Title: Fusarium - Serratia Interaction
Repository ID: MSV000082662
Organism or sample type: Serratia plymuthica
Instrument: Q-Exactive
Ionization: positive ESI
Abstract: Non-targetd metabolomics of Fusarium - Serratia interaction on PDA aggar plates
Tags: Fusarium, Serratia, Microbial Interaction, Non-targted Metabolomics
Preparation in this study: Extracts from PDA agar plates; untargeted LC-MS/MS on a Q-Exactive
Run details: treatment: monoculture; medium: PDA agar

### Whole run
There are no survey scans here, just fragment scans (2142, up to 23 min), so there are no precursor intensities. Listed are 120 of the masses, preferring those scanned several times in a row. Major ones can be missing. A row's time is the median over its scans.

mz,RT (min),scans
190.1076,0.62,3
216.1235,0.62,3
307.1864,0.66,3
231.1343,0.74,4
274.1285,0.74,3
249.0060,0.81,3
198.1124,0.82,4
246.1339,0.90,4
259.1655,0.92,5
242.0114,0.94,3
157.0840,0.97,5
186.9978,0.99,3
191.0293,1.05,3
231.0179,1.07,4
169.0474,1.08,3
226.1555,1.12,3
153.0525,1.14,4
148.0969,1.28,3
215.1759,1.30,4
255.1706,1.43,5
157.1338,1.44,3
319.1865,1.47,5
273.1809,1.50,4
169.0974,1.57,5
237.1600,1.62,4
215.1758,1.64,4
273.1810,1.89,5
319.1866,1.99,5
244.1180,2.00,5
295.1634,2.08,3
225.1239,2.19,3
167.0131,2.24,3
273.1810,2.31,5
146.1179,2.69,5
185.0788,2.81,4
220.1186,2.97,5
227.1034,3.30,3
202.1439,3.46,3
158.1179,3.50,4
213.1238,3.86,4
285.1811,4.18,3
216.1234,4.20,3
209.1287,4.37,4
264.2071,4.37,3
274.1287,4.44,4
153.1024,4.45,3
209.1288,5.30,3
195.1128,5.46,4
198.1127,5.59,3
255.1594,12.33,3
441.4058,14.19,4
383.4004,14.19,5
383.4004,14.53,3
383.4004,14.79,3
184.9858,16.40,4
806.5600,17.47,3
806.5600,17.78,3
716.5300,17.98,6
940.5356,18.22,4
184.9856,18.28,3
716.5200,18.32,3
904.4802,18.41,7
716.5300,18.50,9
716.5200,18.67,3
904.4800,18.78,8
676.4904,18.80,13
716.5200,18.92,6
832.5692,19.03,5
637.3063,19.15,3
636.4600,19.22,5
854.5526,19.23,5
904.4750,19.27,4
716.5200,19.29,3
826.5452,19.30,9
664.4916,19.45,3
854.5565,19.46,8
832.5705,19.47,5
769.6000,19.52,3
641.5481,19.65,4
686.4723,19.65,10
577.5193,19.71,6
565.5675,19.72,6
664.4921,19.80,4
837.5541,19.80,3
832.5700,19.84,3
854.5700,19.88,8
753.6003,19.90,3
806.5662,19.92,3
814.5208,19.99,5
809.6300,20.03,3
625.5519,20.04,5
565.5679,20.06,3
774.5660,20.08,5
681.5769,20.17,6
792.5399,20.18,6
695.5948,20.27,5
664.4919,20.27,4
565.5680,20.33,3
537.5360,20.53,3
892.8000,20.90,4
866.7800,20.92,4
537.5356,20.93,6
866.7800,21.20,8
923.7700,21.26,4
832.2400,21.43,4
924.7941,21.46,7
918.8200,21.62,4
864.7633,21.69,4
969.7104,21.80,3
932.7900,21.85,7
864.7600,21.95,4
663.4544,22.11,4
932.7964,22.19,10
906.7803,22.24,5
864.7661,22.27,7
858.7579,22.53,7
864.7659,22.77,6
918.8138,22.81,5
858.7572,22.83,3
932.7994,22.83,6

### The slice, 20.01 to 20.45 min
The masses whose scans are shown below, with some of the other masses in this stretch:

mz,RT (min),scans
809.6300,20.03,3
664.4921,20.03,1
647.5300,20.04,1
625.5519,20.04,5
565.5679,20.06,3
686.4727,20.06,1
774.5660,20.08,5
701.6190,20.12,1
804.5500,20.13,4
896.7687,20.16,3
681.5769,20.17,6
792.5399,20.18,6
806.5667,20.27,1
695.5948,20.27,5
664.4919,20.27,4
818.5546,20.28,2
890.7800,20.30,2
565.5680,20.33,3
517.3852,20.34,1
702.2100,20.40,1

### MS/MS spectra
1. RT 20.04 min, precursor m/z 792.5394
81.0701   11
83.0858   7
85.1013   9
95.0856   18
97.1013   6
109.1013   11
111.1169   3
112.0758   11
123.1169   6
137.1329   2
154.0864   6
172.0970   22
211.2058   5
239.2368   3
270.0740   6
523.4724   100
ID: [M+H]+ of C41H78NO11P; a weak lead is CCCCCCCCCCCCCCCC(=O)OCC(COP(=O)(O)OCCNC(=O)CCC(=O)O)OC(=O)CCCCCCCCCCCCCCC or something close to it.
Peak assignments: 81.0701 C6H9+; 83.0858 C6H11+; 85.1013 C6H13+; 95.0856 C7H11+; 97.1013 C7H13+; 109.1013 C8H13+; 112.0758 C6H10NO+; 123.1169 C9H15+; 154.0864 C8H12NO2+; 172.0970 C8H14NO3+; 211.2058 C14H27O+; 270.0740 C8H17NO7P+; 523.4724 C33H63O4+

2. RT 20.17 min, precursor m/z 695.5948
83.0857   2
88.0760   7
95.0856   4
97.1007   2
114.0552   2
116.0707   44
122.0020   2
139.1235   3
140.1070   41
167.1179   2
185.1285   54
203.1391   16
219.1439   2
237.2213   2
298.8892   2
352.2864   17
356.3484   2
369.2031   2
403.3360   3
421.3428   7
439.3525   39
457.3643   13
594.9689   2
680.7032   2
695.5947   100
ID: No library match. Formula candidates: C41H79N2O6+, score 0.19. By mass alone: 116.0707 C5H10NO2+, 95.0856 C7H11+, 88.0760 C4H10NO+.

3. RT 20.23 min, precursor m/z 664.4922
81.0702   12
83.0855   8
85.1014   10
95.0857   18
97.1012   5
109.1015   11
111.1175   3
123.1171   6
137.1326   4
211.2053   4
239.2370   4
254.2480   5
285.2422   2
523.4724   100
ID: [M+H]+ of PE 30:0, C35H70NO8P (rule-based lipid annotation). Sum composition; the individual chains are not resolved.
Peak assignments: 81.0702 C6H9+; 83.0855 C6H11+; 85.1014 C6H13+; 95.0857 C7H11+; 97.1012 C7H13+; 109.1015 C8H13+; 123.1171 C9H15+; 211.2053 C14H27O+; 239.2370 C16H31O+; 254.2480 C16H32NO+; 523.4724 C33H63O4+ (loss of C2H8NO4P)

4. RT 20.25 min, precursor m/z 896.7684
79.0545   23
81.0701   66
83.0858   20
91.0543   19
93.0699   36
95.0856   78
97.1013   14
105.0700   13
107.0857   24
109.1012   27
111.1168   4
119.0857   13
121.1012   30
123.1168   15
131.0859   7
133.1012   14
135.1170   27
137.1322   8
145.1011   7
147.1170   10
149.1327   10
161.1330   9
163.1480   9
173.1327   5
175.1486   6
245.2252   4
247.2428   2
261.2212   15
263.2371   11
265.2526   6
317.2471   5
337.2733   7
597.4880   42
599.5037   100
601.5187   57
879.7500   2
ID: [M+NH4]+ of TG 54:6, C57H98O6 (rule-based lipid annotation). Only the total of carbons and double bonds is known.
Peak assignments: 79.0545 C6H7+; 81.0701 C6H9+; 83.0858 C6H11+; 91.0543 C7H7+; 93.0699 C7H9+; 95.0856 C7H11+; 97.1013 C7H13+; 105.0700 C8H9+; 107.0857 C8H11+; 109.1012 C8H13+; 111.1168 C8H15+; 119.0857 C9H11+; 121.1012 C9H13+; 123.1168 C9H15+; 131.0859 C10H11+; 133.1012 C10H13+; 135.1170 C10H15+; 137.1322 C10H17+; 145.1011 C11H13+; 147.1170 C11H15+; 149.1327 C11H17+; 161.1330 C12H17+; 163.1480 C12H19+; 173.1327 C13H17+; 175.1486 C13H19+; 245.2252 C18H29+; 261.2212 C18H29O+; 263.2371 C18H31O+; 265.2526 C18H33O+; 317.2471 C21H33O2+; 337.2733 C21H37O3+; 597.4880 C39H65O4+; 599.5037 C39H67O4+; 601.5187 C39H69O4+

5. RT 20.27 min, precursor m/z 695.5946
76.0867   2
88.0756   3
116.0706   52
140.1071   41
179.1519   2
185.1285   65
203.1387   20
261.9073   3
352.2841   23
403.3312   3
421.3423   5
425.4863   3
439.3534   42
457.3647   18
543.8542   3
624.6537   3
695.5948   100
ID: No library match. Formula candidates: C41H79N2O6+, score 0.30. By mass alone: 116.0706 C5H10NO2+, 88.0756 C4H10NO+.

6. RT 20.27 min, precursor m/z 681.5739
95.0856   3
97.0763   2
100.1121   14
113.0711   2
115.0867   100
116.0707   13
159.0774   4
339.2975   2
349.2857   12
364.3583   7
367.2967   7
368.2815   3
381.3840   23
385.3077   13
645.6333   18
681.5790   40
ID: Tentative composition C40H77N2O6+. Likely class: Carboxylic acids and derivatives. A better scan would help confirm this.
Ranked candidates for C40H76N2O6 [M+H]+: CCCCCCCCCCCCCC(CC(=O)NC(CCCN)C(=O)O)OC(=O)CC(O)CCCCCCCC1CC1CCCCCC: 26%; CCCCCCCCCCCCCC(CC(=O)NC(CCCN)C(=O)O)OC(=O)C(O)CCCCCCCCC1CC1CCCCCC: 14%; something else: 60%
Peak assignments: 100.1121 C6H14N+; 115.0867 C5H11N2O+; 116.0707 C5H10NO2+; 349.2857 C21H37N2O2+; 364.3583 C24H46NO+; 367.2967 C21H39N2O3+; 381.3840 C24H49N2O+; 385.3077 C21H41N2O4+; 681.5790 C40H77N2O6+ precursor

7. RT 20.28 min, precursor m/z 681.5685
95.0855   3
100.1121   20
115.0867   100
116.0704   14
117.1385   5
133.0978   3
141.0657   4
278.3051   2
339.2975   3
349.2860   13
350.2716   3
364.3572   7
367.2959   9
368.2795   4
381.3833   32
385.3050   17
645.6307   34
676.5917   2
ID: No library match. No formula scored well. By mass alone: 116.0704 C5H10NO2+, 115.0867 C5H11N2O+, 100.1121 C6H14N+.

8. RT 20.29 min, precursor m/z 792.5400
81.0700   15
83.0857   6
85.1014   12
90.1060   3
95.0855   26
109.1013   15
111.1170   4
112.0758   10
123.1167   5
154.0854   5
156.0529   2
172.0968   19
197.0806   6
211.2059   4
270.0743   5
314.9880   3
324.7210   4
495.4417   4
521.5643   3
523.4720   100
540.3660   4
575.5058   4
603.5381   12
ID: [M+H]+ of C41H78NO11P; a weak lead is CCCCCCCCCCCCCCCC(=O)OCC(COP(=O)(O)OCCNC(=O)CCC(=O)O)OC(=O)CCCCCCCCCCCCCCC or something close to it. Likely class: Glycerophospholipids.
Peak assignments: 81.0700 C6H9+; 83.0857 C6H11+; 85.1014 C6H13+; 95.0855 C7H11+; 109.1013 C8H13+; 112.0758 C6H10NO+; 123.1167 C9H15+; 172.0968 C8H14NO3+; 197.0806 C10H13O4+; 270.0743 C8H17NO7P+; 523.4720 C33H63O4+; 603.5381 C39H71O4+ (loss of C2H8NO7P)

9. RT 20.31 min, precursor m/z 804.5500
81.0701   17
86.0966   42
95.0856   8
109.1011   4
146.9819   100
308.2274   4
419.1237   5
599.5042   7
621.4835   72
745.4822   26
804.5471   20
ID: C44H80NNaO8P+; most likely C44H80NO8P as [M+Na]+. No structure assigned.
Peak assignments: 81.0701 C6H9+; 86.0966 C5H12N+; 95.0856 C7H11+; 146.9819 C2H5NaO4P+; 745.4822 C41H71NaO8P+ (loss of C3H9N); 804.5471 C44H80NNaO8P+ precursor

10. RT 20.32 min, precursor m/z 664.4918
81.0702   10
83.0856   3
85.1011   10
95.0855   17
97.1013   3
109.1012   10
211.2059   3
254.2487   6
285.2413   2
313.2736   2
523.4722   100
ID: Lipid: PE 30:0 (C35H70NO8P, [M+H]+). Sum composition; the individual chains are not resolved.
Peak assignments: 81.0702 C6H9+; 85.1011 C6H13+; 95.0855 C7H11+; 109.1012 C8H13+; 254.2487 C16H32NO+; 523.4722 C33H63O4+ (loss of C2H8NO4P)

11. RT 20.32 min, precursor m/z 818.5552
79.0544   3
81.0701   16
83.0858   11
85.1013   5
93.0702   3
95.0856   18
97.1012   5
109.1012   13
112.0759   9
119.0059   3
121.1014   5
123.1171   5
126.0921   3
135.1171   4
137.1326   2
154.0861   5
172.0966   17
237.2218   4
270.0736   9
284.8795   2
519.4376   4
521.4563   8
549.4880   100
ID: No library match. No formula scored well. By mass alone: 121.1014 C9H13+, 109.1012 C8H13+, 95.0856 C7H11+, 85.1013 C6H13+, 83.0858 C6H11+, 81.0701 C6H9+.

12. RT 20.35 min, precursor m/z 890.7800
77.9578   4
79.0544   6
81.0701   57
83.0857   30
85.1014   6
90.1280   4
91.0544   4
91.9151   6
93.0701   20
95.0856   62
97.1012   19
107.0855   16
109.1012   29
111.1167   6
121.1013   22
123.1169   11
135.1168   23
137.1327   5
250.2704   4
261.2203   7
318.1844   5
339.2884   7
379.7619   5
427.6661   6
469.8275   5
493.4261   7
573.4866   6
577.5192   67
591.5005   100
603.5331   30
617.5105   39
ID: Tentative composition C55H104NO7+.
Peak assignments: 79.0544 C6H7+; 81.0701 C6H9+; 83.0857 C6H11+; 85.1014 C6H13+; 91.0544 C7H7+; 93.0701 C7H9+; 95.0856 C7H11+; 97.1012 C7H13+; 107.0855 C8H11+; 109.1012 C8H13+; 111.1167 C8H15+; 121.1013 C9H13+; 123.1169 C9H15+; 135.1168 C10H15+; 137.1327 C10H17+; 261.2203 C18H29O+; 318.1844 C22H24NO+; 339.2884 C21H39O3+; 493.4261 C31H57O4+; 573.4866 C37H65O4+; 577.5192 C37H69O4+; 591.5005 C37H67O5+; 603.5331 C39H71O4+

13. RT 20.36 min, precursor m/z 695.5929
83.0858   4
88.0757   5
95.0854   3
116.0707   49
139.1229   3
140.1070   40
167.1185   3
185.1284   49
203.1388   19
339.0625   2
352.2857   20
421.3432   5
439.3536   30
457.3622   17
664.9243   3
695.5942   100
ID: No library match. Formula candidates: C41H79N2O6+, score 0.28. By mass alone: 167.1185 C9H15N2O+, 139.1229 C8H15N2+, 116.0707 C5H10NO2+, 95.0854 C7H11+, 88.0757 C4H10NO+, 83.0858 C6H11+.

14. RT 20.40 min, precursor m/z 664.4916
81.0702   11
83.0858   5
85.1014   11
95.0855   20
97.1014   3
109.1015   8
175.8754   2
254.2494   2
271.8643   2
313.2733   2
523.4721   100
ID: [M+H]+ of PE 30:0, C35H70NO8P (rule-based lipid annotation). Only the total of carbons and double bonds is known.
Peak assignments: 81.0702 C6H9+; 83.0858 C6H11+; 85.1014 C6H13+; 95.0855 C7H11+; 109.1015 C8H13+; 523.4721 C33H63O4+ (loss of C2H8NO4P)

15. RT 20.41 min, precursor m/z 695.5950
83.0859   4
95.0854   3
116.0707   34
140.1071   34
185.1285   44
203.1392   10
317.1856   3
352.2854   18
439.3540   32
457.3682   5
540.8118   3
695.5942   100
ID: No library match. Formula candidates: C41H79N2O6+, score 0.22. By mass alone: 116.0707 C5H10NO2+, 95.0854 C7H11+, 83.0859 C6H11+.

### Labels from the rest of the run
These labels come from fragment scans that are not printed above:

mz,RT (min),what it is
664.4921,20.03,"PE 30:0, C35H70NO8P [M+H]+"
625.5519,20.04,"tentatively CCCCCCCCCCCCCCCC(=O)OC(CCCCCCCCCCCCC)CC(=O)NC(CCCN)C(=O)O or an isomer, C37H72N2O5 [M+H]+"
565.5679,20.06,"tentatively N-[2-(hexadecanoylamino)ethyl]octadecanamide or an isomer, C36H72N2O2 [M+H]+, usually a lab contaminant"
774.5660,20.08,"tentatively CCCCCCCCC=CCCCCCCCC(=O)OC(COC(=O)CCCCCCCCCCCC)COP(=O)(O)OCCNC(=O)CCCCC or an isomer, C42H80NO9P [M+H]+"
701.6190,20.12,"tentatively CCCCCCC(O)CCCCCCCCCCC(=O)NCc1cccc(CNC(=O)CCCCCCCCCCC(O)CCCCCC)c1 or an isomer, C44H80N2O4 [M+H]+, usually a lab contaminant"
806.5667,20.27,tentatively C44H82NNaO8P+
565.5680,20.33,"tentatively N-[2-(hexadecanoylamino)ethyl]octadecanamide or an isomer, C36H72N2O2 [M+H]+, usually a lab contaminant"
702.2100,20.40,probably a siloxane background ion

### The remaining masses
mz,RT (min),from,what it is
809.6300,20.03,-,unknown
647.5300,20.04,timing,probably [M+Na]+ of the molecule that gives 625.5519 (C37H72N2O5)
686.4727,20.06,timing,probably [M+Na]+ of the molecule that gives 664.4921 (PE 30:0)
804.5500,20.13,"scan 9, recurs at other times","probably C44H80NO8P [M+Na]+ (perhaps background, or a peak's tail)"
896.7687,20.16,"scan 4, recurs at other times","TG 54:6, C57H98O6 [M+NH4]+ (perhaps background, or a peak's tail)"
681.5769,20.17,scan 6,tentatively C40H77N2O6+
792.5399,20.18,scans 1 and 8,"tentatively CCCCCCCCCCCCCCCC(=O)OCC(COP(=O)(O)OCCNC(=O)CCC(=O)O)OC(=O)CCCCCCCCCCCCCCC or an isomer, C41H78NO11P [M+H]+"
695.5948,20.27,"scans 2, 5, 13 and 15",unknown
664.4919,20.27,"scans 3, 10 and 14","PE 30:0, C35H70NO8P [M+H]+"
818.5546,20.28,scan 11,unknown
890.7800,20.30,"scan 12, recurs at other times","tentatively C55H104NO7+ (perhaps background, or a peak's tail)"
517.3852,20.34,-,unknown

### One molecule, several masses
- At 20.03 min, 2 masses probably come from one molecule, PE 30:0 (C35H70NO8P): 664.4921 [M+H]+ and 686.4727 [M+Na]+.
- At 20.04 min, 2 masses probably come from one molecule, tentatively CCCCCCCCCCCCCCCC(=O)OC(CCCCCCCCCCCCC)CC(=O)NC(CCCN)C(=O)O or an isomer (C37H72N2O5): 625.5519 [M+H]+ and 647.5300 [M+Na]+.